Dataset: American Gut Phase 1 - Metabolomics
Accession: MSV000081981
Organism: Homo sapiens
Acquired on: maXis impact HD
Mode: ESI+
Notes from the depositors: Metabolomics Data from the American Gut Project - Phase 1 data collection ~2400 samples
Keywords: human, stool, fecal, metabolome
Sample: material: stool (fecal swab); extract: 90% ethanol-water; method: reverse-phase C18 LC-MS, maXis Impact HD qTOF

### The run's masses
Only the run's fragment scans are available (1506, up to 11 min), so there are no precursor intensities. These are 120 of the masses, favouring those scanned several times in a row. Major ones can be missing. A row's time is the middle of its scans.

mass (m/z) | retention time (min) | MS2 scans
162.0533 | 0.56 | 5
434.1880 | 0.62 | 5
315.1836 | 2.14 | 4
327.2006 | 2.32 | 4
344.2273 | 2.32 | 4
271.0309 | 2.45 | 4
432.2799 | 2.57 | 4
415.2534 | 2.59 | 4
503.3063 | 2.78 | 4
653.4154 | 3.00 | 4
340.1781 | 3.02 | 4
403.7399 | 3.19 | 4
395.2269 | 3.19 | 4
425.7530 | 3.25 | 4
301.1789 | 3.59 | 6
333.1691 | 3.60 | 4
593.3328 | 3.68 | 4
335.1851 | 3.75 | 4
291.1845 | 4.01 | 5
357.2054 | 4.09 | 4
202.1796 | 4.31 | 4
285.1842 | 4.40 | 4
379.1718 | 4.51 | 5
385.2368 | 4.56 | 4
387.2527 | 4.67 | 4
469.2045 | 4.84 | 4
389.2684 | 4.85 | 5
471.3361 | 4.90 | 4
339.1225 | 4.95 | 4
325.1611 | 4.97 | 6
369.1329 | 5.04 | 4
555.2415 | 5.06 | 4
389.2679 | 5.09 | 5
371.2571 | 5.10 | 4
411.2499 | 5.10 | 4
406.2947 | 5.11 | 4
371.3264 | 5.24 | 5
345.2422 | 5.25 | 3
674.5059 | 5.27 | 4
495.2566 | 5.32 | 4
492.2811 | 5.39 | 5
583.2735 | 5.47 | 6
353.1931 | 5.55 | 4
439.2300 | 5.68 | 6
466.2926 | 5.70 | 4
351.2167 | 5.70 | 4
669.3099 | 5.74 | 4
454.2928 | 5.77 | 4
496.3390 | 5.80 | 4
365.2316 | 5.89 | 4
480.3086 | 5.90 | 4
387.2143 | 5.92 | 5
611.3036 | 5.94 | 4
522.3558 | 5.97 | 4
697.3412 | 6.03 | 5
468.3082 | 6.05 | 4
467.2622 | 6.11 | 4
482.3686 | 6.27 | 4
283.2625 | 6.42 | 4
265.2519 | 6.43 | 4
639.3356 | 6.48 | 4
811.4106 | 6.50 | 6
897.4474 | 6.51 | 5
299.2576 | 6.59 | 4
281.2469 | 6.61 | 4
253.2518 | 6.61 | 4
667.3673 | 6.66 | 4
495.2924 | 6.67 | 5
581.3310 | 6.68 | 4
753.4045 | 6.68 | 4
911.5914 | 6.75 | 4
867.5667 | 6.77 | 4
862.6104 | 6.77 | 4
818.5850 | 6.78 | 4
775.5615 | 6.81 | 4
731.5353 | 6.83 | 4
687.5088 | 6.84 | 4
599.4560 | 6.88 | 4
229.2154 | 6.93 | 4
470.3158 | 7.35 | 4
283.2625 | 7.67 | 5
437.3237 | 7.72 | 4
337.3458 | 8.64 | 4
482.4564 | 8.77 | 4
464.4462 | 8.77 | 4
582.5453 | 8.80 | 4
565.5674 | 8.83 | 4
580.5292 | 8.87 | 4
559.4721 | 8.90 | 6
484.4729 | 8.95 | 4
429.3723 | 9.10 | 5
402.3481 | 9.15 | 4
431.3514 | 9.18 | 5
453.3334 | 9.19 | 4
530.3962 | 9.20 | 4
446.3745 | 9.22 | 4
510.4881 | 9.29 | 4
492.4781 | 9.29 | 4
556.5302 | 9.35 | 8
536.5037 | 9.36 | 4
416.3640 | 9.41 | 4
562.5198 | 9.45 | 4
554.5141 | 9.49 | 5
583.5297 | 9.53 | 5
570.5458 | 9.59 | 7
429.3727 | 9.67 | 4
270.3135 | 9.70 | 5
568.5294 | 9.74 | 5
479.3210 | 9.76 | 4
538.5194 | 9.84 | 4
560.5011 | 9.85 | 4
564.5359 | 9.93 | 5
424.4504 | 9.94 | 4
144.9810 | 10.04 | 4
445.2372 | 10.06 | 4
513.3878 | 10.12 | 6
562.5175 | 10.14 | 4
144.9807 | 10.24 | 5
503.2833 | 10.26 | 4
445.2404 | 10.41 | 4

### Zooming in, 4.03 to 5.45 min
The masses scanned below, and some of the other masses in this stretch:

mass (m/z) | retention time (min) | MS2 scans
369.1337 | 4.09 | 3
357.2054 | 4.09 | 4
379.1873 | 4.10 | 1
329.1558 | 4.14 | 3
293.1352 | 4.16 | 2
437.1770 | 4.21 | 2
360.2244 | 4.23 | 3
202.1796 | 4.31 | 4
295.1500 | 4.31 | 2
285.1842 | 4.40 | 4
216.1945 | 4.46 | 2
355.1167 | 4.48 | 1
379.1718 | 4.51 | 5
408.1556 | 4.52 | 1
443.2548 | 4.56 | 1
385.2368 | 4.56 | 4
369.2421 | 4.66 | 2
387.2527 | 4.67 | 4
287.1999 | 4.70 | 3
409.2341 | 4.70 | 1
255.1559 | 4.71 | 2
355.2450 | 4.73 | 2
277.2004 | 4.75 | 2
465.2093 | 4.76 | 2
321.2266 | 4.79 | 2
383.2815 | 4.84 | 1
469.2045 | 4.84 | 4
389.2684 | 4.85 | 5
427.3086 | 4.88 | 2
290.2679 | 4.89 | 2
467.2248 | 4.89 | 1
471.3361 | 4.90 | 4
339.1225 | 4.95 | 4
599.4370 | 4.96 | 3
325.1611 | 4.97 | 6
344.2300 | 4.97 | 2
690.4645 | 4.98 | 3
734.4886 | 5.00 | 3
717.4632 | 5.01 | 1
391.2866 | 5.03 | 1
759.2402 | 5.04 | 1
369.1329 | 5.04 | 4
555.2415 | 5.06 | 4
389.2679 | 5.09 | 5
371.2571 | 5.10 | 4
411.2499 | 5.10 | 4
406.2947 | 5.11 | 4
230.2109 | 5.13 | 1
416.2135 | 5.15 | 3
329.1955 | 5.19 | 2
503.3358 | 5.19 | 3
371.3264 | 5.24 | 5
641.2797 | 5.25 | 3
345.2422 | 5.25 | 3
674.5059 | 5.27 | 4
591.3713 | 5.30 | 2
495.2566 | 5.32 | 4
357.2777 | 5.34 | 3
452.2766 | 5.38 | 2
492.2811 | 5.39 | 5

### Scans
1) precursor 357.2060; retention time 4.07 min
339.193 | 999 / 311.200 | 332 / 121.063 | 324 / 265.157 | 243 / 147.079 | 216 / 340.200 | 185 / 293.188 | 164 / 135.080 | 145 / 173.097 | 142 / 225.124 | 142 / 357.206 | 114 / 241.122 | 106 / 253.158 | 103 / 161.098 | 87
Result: Likely formula C22H28O4 ([M+H]+, ion C22H29O4+). (p = 0.97). Likely class: Steroids and steroid derivatives.
Annotated peaks:
- 121.063: C8H9O+
- 135.080: C9H11O+
- 147.079: C10H11O+
- 241.122: C16H17O2+
- 253.158: C18H21O+
- 265.157: C19H21O+ (C3H8O3 lost)
- 293.188: C21H25O+ (CH2O2 + H2O lost)
- 311.200: C21H27O2+ (CH2O2 lost)
- 339.193: C22H27O3+ (H2O lost)
- 340.200: C22H28O3+•
- 357.206: precursor
Chance of each structure for C22H28O4 [M+H]+:
- CC(C(=O)O)C1CCC2C3CCC4=CC(=O)C=CC4(C)C3C(=O)CC12C (8%)
- CC1CC2C3CCC4=CC(=O)C=CC4(C)C3CCC2(C)C1C(=O)C(=O)O (5%)
- CC(C(=O)O)C1CCC2C3CCC4=CC(=O)C=CC4(C)C3CC(=O)C12C (in silico) (5%)
- CC1CC2C3CCC4=CC(=O)C=CC4(C)C34OC4CC2(C)C1C(=O)CO (4%)
- none of these (78%)

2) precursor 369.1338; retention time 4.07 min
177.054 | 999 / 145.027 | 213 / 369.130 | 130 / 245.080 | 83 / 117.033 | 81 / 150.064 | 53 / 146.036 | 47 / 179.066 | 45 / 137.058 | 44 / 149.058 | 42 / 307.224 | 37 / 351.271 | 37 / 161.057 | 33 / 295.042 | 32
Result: [M+H]+ of C21H20O6; a weak lead is curcumin, COc1cc(C=CC(=O)CC(=O)C=Cc2ccc(O)c(OC)c2)ccc1O or something close to it. A better scan would help confirm this. (p = 0.54).
Annotated peaks:
- 117.033: C8H5O+
- 145.027: C9H5O2+
- 149.058: C9H9O2+
- 177.054: C10H9O3+
- 245.080: C14H13O4+
- 369.130: precursor

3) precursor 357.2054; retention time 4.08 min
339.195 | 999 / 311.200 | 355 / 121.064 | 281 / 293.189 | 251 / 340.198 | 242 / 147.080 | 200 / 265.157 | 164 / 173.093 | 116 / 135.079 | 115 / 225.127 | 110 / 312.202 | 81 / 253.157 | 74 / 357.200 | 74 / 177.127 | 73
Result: Ion formula C22H29O4+; adduct and structure open. (p = 1.00). Likely class: Steroids and steroid derivatives.
Annotated peaks:
- 121.064: C8H9O+
- 135.079: C9H11O+
- 147.080: C10H11O+
- 177.127: C12H17O+
- 225.127: C16H17O+
- 253.157: C18H21O+
- 265.157: C19H21O+ (C3H8O3 lost)
- 293.189: C21H25O+ (CH2O2 + H2O lost)
- 311.200: C21H27O2+ (CH2O2 lost)
- 339.195: C22H27O3+ (H2O lost)
- 357.200: precursor

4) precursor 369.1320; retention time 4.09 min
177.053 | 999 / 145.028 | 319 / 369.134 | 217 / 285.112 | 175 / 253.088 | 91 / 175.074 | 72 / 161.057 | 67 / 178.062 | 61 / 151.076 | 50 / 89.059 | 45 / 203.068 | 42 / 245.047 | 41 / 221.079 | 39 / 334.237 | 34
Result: [M+H]+ of C21H20O6, probably curcumin, COc1cc(C=CC(=O)CC(=O)C=Cc2ccc(O)c(OC)c2)ccc1O. (p = 0.83).
Annotated peaks:
- 145.028: C9H5O2+
- 175.074: C11H11O2+
- 177.053: C10H9O3+ feruloyl acylium
- 285.112: C17H17O4+ (C4H4O2 lost)
- 369.134: precursor
Chance of each structure for C21H20O6 [M+H]+:
- curcumin, COc1cc(C=CC(=O)CC(=O)C=Cc2ccc(O)c(OC)c2)ccc1O (83%)
- none of these (17%)

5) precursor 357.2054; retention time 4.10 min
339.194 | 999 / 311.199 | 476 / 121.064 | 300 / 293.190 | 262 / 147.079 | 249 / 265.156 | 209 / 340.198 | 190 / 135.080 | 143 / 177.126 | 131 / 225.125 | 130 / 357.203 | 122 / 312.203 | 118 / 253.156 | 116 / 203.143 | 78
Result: Likely formula C22H28O4 ([M+H]+, ion C22H29O4+). (p = 0.98). Likely class: Steroids and steroid derivatives.
Annotated peaks:
- 121.064: C8H9O+
- 135.080: C9H11O+
- 147.079: C10H11O+
- 177.126: C12H17O+
- 203.143: C14H19O+
- 225.125: C16H17O+
- 265.156: C19H21O+ (C3H8O3 lost)
- 293.190: C21H25O+ (CH2O2 + H2O lost)
- 311.199: C21H27O2+ (CH2O2 lost)
- 339.194: C22H27O3+ (H2O lost)
- 357.203: precursor
Chance of each structure for C22H28O4 [M+H]+:
- CC(C(=O)O)C1CCC2C3CCC4=CC(=O)C=CC4(C)C3C(=O)CC12C (8%)
- CC1CC2C3CCC4=CC(=O)C=CC4(C)C3CCC2(C)C1C(=O)C(=O)O (5%)
- CC(C(=O)O)C1CCC2C3CCC4=CC(=O)C=CC4(C)C3CC(=O)C12C (in silico) (5%)
- CC1CC2C3CCC4=CC(=O)C=CC4(C)C34OC4CC2(C)C1C(=O)CO (4%)
- none of these (78%)

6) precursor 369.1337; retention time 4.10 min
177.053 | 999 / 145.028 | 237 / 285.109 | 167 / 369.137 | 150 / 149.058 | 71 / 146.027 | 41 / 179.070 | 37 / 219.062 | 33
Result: Tentative: curcumin (C21H20O6, [M+H]+), COc1cc(C=CC(=O)CC(=O)C=Cc2ccc(O)c(OC)c2)ccc1O, or a close isomer. Alternative with the same formula: COc1cc(C=CC(=O)C=C(O)C=Cc2ccc(O)c(OC)c2)ccc1O. Class: Diarylheptanoids.
Annotated peaks:
- 145.028: C9H5O2+
- 149.058: C9H9O2+
- 177.053: C10H9O3+
- 179.070: C10H11O3+
- 285.109: C17H17O4+ (C4H4O2 lost)

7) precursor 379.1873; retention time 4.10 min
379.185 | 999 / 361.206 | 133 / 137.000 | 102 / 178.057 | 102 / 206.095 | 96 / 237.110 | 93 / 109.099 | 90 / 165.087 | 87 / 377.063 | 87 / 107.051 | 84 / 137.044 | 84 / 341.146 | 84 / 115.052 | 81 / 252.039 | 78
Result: Comes out with scan 1, and the two masses fit one molecule, C22H28O4, as [M+H]+ there and [M+Na]+ here. The ion is then C22H28NaO4+.

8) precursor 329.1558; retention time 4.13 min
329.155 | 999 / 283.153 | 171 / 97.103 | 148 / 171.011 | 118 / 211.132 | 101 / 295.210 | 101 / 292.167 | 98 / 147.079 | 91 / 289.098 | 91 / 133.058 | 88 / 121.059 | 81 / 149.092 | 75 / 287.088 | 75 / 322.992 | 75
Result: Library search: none. No formula scored well. Neutral losses: C6H12O6 to 149.092.

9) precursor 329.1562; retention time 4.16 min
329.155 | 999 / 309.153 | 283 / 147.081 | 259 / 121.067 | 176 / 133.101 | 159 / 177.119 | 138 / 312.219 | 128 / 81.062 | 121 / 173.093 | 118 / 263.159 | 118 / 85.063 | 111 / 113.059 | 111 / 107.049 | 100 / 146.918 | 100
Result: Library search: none. No formula scored well. Small ions: 133.101 C10H13+, 107.049 C7H7O+.

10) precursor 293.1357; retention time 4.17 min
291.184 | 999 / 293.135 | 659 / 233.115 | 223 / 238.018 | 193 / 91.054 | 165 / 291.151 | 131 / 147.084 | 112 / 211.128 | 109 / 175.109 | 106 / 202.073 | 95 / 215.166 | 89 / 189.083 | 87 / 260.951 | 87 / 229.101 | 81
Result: Ion formula probably C14H22NaO5+. A better scan would help confirm this. Much of the strong signal is not assigned to this ion.

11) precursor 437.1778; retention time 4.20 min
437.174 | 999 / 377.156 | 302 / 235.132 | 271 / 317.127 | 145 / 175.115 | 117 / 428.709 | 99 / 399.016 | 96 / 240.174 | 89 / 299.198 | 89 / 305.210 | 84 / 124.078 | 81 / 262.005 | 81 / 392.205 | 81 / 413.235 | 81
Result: Ion formula probably C20H30NaO9+.

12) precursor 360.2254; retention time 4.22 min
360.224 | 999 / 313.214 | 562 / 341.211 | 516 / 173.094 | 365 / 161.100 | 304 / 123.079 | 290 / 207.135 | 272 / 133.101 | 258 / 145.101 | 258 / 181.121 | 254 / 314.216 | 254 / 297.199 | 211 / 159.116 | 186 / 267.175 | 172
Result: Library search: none. No formula scored well. Small ions: 159.116 C12H15+, 145.101 C11H13+, 133.101 C10H13+.

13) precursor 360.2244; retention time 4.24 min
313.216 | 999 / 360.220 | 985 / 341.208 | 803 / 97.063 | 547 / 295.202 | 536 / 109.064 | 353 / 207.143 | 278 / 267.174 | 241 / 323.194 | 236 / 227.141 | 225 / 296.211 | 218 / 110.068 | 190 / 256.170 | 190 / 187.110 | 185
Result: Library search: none. No formula scored well.

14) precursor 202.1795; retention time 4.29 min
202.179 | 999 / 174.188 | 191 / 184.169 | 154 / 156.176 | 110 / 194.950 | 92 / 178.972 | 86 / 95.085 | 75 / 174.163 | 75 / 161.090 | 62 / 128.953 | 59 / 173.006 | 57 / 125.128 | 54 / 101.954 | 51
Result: Ion formula C11H24NO2+; adduct and structure open.

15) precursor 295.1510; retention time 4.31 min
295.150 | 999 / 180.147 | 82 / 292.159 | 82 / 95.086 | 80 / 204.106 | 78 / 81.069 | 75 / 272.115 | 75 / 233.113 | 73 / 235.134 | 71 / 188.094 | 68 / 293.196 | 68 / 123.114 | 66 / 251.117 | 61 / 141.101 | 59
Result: Ion formula probably C14H24NaO5+. A better scan would help confirm this.

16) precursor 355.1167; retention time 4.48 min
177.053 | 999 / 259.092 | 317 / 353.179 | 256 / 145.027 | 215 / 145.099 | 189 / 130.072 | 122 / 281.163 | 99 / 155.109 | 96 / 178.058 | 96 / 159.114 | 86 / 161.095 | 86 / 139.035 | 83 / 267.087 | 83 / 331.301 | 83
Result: Ion formula probably C20H19O6+. (p = 0.86).
Annotated peaks:
- 145.027: C9H5O2+
- 161.095: C11H13O+
- 177.053: C10H9O3+

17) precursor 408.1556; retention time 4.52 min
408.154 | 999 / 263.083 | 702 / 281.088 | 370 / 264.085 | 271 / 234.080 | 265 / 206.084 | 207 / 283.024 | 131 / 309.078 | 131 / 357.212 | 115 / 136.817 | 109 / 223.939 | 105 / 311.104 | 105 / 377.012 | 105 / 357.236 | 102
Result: Ion formula probably C22H22N3O5+. A better scan would help confirm this.

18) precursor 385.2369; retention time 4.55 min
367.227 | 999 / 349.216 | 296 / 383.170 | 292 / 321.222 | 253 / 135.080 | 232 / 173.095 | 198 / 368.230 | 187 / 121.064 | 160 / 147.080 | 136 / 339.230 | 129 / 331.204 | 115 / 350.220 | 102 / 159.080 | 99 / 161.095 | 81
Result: Ion formula C24H33O4+; adduct and structure open. (p = 1.00).
Annotated peaks:
- 121.064: C8H9O+
- 135.080: C9H11O+
- 147.080: C10H11O+
- 159.080: C11H11O+
- 161.095: C11H13O+
- 173.095: C12H13O+
- 321.222: C23H29O+ (CH2O2 + H2O lost)
- 331.204: C24H27O+ (3 H2O lost)
- 339.230: C23H31O2+ (CH2O2 lost)
- 349.216: C24H29O2+ (2 H2O lost)
- 367.227: C24H31O3+ (H2O lost)

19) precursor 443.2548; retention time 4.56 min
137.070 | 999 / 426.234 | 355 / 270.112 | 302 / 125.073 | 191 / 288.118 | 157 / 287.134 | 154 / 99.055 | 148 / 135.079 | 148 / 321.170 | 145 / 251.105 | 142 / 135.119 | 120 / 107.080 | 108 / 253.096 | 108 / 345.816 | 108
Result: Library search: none. No formula scored well. Small ions: 107.080 C3H11N2O2+, 99.055 C4H7N2O+.

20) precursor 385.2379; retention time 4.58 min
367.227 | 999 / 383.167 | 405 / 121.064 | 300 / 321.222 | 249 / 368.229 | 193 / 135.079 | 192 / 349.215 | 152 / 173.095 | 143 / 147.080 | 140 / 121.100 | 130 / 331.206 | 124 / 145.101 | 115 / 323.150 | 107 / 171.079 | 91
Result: Likely formula C24H32O4 ([M+H]+, ion C24H33O4+). (p = 0.93).
Annotated peaks:
- 121.064: C8H9O+
- 121.100: C9H13+
- 135.079: C9H11O+
- 145.101: C11H13+
- 147.080: C10H11O+
- 173.095: C12H13O+
- 331.206: C24H27O+ (3 H2O lost)
- 349.215: C24H29O2+ (2 H2O lost)
- 367.227: C24H31O3+ (H2O lost)
Chance of each structure for C24H32O4 [M+H]+:
- CC(CCC(=O)O)C1CCC2C3CCC4=CC(=O)C=CC4(C)C3CC(=O)C12C (29%)
- CC12C=CC(=O)C=C1CCC1C2CCC2(C)C1C1CCC1C2(O)CCC(=O)O (7%)
- none of these (64%)

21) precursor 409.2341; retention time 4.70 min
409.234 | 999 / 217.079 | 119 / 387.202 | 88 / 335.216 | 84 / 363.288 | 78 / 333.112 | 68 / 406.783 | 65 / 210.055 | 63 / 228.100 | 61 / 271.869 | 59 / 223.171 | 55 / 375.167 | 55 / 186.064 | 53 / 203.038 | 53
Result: Ion formula C24H34NaO4+; adduct and structure open. Another ion of the same compound would help confirm this.

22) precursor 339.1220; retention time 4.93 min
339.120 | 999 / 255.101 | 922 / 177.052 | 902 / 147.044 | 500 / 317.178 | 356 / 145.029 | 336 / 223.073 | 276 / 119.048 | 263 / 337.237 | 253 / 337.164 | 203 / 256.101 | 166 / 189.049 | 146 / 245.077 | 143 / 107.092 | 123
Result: [M+H]+ of C20H18O5; probably Demethoxycurcumin, COc1cc(C=CC(=O)CC(=O)C=Cc2ccc(O)cc2)ccc1O or a near isomer.

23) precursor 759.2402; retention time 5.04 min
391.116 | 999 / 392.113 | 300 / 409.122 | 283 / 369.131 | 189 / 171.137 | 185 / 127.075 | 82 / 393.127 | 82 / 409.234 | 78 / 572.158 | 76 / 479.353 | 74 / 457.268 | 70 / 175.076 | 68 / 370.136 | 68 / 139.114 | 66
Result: Ion formula C42H40NaO12+; adduct and structure open. A better scan would help confirm this. (p = 0.94).
Annotated peaks:
- 127.075: C7H11O2+
- 171.137: C10H19O2+
- 175.076: C11H11O2+

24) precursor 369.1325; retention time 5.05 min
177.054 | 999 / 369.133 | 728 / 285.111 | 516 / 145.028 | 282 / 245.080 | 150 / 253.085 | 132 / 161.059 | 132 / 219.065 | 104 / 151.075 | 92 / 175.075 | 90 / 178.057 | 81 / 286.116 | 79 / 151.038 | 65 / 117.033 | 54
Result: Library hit: curcumin; C21H20O6; [M+H]+; COc1cc(C=CC(=O)CC(=O)C=Cc2ccc(O)c(OC)c2)ccc1O. Ambiguous: COc1ccc(C=CC(=O)CC(=O)C=Cc2cccc(O)c2OC)cc1O fits too. Class: Phenylpropanoids and polyketides / Diarylheptanoids.
Annotated peaks:
- 145.028: C9H5O2+
- 151.038: C8H7O3+
- 151.075: C9H11O2+
- 161.059: C10H9O2+
- 175.075: C11H11O2+
- 177.054: C10H9O3+
- 219.065: C12H11O4+
- 245.080: C14H13O4+
- 253.085: C16H13O3+
- 285.111: C17H17O4+ (C4H4O2 lost)
- 369.133: precursor

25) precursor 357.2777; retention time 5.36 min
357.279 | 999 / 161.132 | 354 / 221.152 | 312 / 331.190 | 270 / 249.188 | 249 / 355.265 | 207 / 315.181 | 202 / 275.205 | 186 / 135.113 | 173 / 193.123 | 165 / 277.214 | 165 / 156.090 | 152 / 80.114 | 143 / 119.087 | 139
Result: Ion formula probably C24H37O2+.

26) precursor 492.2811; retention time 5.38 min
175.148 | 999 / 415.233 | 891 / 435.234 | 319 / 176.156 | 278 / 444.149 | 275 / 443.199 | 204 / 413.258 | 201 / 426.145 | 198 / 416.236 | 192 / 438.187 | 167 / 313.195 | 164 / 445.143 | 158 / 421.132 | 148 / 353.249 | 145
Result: Ion formula C23H42NO10+; adduct and structure open. A better scan would help confirm this.

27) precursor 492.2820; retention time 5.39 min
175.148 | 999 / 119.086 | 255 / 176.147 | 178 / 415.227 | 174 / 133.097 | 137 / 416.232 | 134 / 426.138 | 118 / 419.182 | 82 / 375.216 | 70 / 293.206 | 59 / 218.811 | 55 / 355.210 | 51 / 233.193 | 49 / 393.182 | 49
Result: Likely formula C23H38O10 ([M+NH4]+, ion C23H42NO10+). A better scan would help confirm this. (p = 0.76).
Annotated peaks:
- 119.086: C9H11+
- 175.148: C13H19+
- 355.210: C19H31O6+
- 375.216: C22H31O5+

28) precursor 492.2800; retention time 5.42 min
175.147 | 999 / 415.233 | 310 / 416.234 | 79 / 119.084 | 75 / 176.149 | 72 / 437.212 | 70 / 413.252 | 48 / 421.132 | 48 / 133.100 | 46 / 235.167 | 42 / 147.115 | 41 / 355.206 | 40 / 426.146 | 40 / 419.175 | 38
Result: Likely formula C23H38O10 ([M+NH4]+, ion C23H42NO10+). (p = 0.83). Likely class: Carboxylic acids and derivatives.
Annotated peaks:
- 119.084: C9H11+
- 133.100: C10H13+
- 147.115: C11H15+
- 175.147: C13H19+
- 235.167: C15H23O2+
- 413.252: C22H37O7+ (CH5NO3 lost)
- 415.233: C21H35O8+ (C2H7NO2 lost)
Chance of each structure for C23H38O10 [M+NH4]+:
- (4,6,7,9-tetraacetyloxy-5-propyldecan-2-yl) acetate, CCCC(C(CC(C)OC(C)=O)OC(C)=O)C(OC(C)=O)C(CC(C)OC(C)=O)OC(C)=O (9%)
- CCCC(CC(CC(CC(CC(C)OC(C)=O)OC(C)=O)OC(C)=O)OC(C)=O)OC(C)=O (in silico) (5%)
- none of these (86%)

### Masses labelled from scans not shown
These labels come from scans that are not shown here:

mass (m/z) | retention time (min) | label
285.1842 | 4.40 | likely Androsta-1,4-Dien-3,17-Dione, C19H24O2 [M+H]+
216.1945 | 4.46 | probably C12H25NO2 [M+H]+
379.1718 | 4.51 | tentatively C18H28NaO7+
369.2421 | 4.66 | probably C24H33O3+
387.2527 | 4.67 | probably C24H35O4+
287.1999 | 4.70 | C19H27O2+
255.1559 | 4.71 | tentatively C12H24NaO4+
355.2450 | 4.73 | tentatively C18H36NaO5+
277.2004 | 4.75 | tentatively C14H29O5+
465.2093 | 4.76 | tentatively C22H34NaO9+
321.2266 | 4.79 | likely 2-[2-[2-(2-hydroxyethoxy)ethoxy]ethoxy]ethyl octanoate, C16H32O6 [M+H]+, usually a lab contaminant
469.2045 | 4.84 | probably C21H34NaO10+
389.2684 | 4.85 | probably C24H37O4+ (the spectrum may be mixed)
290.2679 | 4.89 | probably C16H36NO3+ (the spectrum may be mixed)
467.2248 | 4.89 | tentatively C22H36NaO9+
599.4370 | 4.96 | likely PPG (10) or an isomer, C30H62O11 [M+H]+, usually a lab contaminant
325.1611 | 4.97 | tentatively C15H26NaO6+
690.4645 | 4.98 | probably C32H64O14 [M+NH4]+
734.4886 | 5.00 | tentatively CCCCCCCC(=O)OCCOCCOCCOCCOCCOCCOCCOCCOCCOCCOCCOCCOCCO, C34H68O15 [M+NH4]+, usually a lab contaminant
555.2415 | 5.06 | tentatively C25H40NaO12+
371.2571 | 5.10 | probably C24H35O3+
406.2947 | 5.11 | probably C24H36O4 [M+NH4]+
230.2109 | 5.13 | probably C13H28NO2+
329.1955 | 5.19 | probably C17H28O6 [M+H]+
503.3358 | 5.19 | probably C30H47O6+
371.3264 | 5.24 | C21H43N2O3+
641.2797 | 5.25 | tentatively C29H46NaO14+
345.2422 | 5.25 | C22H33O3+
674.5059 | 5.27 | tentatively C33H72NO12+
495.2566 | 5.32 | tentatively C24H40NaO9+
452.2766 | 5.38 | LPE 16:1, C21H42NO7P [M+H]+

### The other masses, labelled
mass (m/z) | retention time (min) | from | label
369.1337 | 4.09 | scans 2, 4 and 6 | likely curcumin, C21H20O6 [M+H]+
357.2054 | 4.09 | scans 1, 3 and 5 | probably C22H28O4 [M+H]+
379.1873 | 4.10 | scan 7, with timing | probably [M+Na]+ of the molecule that gives 357.2054 (C22H28O4)
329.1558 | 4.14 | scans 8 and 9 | unknown
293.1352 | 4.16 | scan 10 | tentatively C14H22NaO5+ (the spectrum may be mixed)
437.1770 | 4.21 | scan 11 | tentatively C20H30NaO9+
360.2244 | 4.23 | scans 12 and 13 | unknown
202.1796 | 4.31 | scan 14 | probably C11H24NO2+
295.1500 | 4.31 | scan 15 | tentatively C14H24NaO5+
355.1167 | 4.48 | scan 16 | tentatively C20H19O6+
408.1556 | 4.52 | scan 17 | tentatively C22H22N3O5+
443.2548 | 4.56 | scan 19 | unknown
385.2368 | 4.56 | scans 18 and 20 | probably C24H32O4 [M+H]+
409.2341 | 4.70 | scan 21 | probably C24H34NaO4+
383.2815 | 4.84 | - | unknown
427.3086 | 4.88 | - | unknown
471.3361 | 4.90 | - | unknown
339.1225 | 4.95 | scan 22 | likely Demethoxycurcumin or an isomer, C20H18O5 [M+H]+
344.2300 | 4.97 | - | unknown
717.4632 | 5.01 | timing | probably [M+H]+ of the molecule that gives 734.4886 (C34H68O15), usually a lab contaminant
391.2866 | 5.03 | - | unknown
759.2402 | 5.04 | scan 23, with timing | probably [2M+Na]+ of the molecule that gives 369.1329 (putatively curcumin or an isomer)
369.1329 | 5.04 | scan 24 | putatively curcumin or an isomer, C21H20O6 [M+H]+
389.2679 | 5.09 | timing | probably [M+H]+ of the molecule that gives 406.2947 (C24H36O4)
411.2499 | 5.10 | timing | probably [M+Na]+ of the molecule that gives 406.2947 (C24H36O4)
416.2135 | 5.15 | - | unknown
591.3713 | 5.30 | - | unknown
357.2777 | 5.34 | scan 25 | tentatively C24H37O2+
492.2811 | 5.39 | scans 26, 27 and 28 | probably C23H38O10 [M+NH4]+

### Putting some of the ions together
- At 4.09 min, 2 masses probably come from one molecule, C22H28O4: 357.2054 [M+H]+ and 379.1873 [M+Na]+.
- At 5.00 min, 2 masses probably come from one molecule, tentatively CCCCCCCC(=O)OCCOCCOCCOCCOCCOCCOCCOCCOCCOCCOCCOCCOCCO (C34H68O15), usually a lab contaminant: 734.4886 [M+NH4]+ and 717.4632 [M+H]+.
- At 5.04 min, 2 masses probably come from one molecule, putatively curcumin or an isomer (C21H20O6): 369.1329 [M+H]+ and 759.2402 [2M+Na]+.
- At 5.11 min, 3 masses probably come from one molecule, C24H36O4: 406.2947 [M+NH4]+, 389.2679 [M+H]+ and 411.2499 [M+Na]+.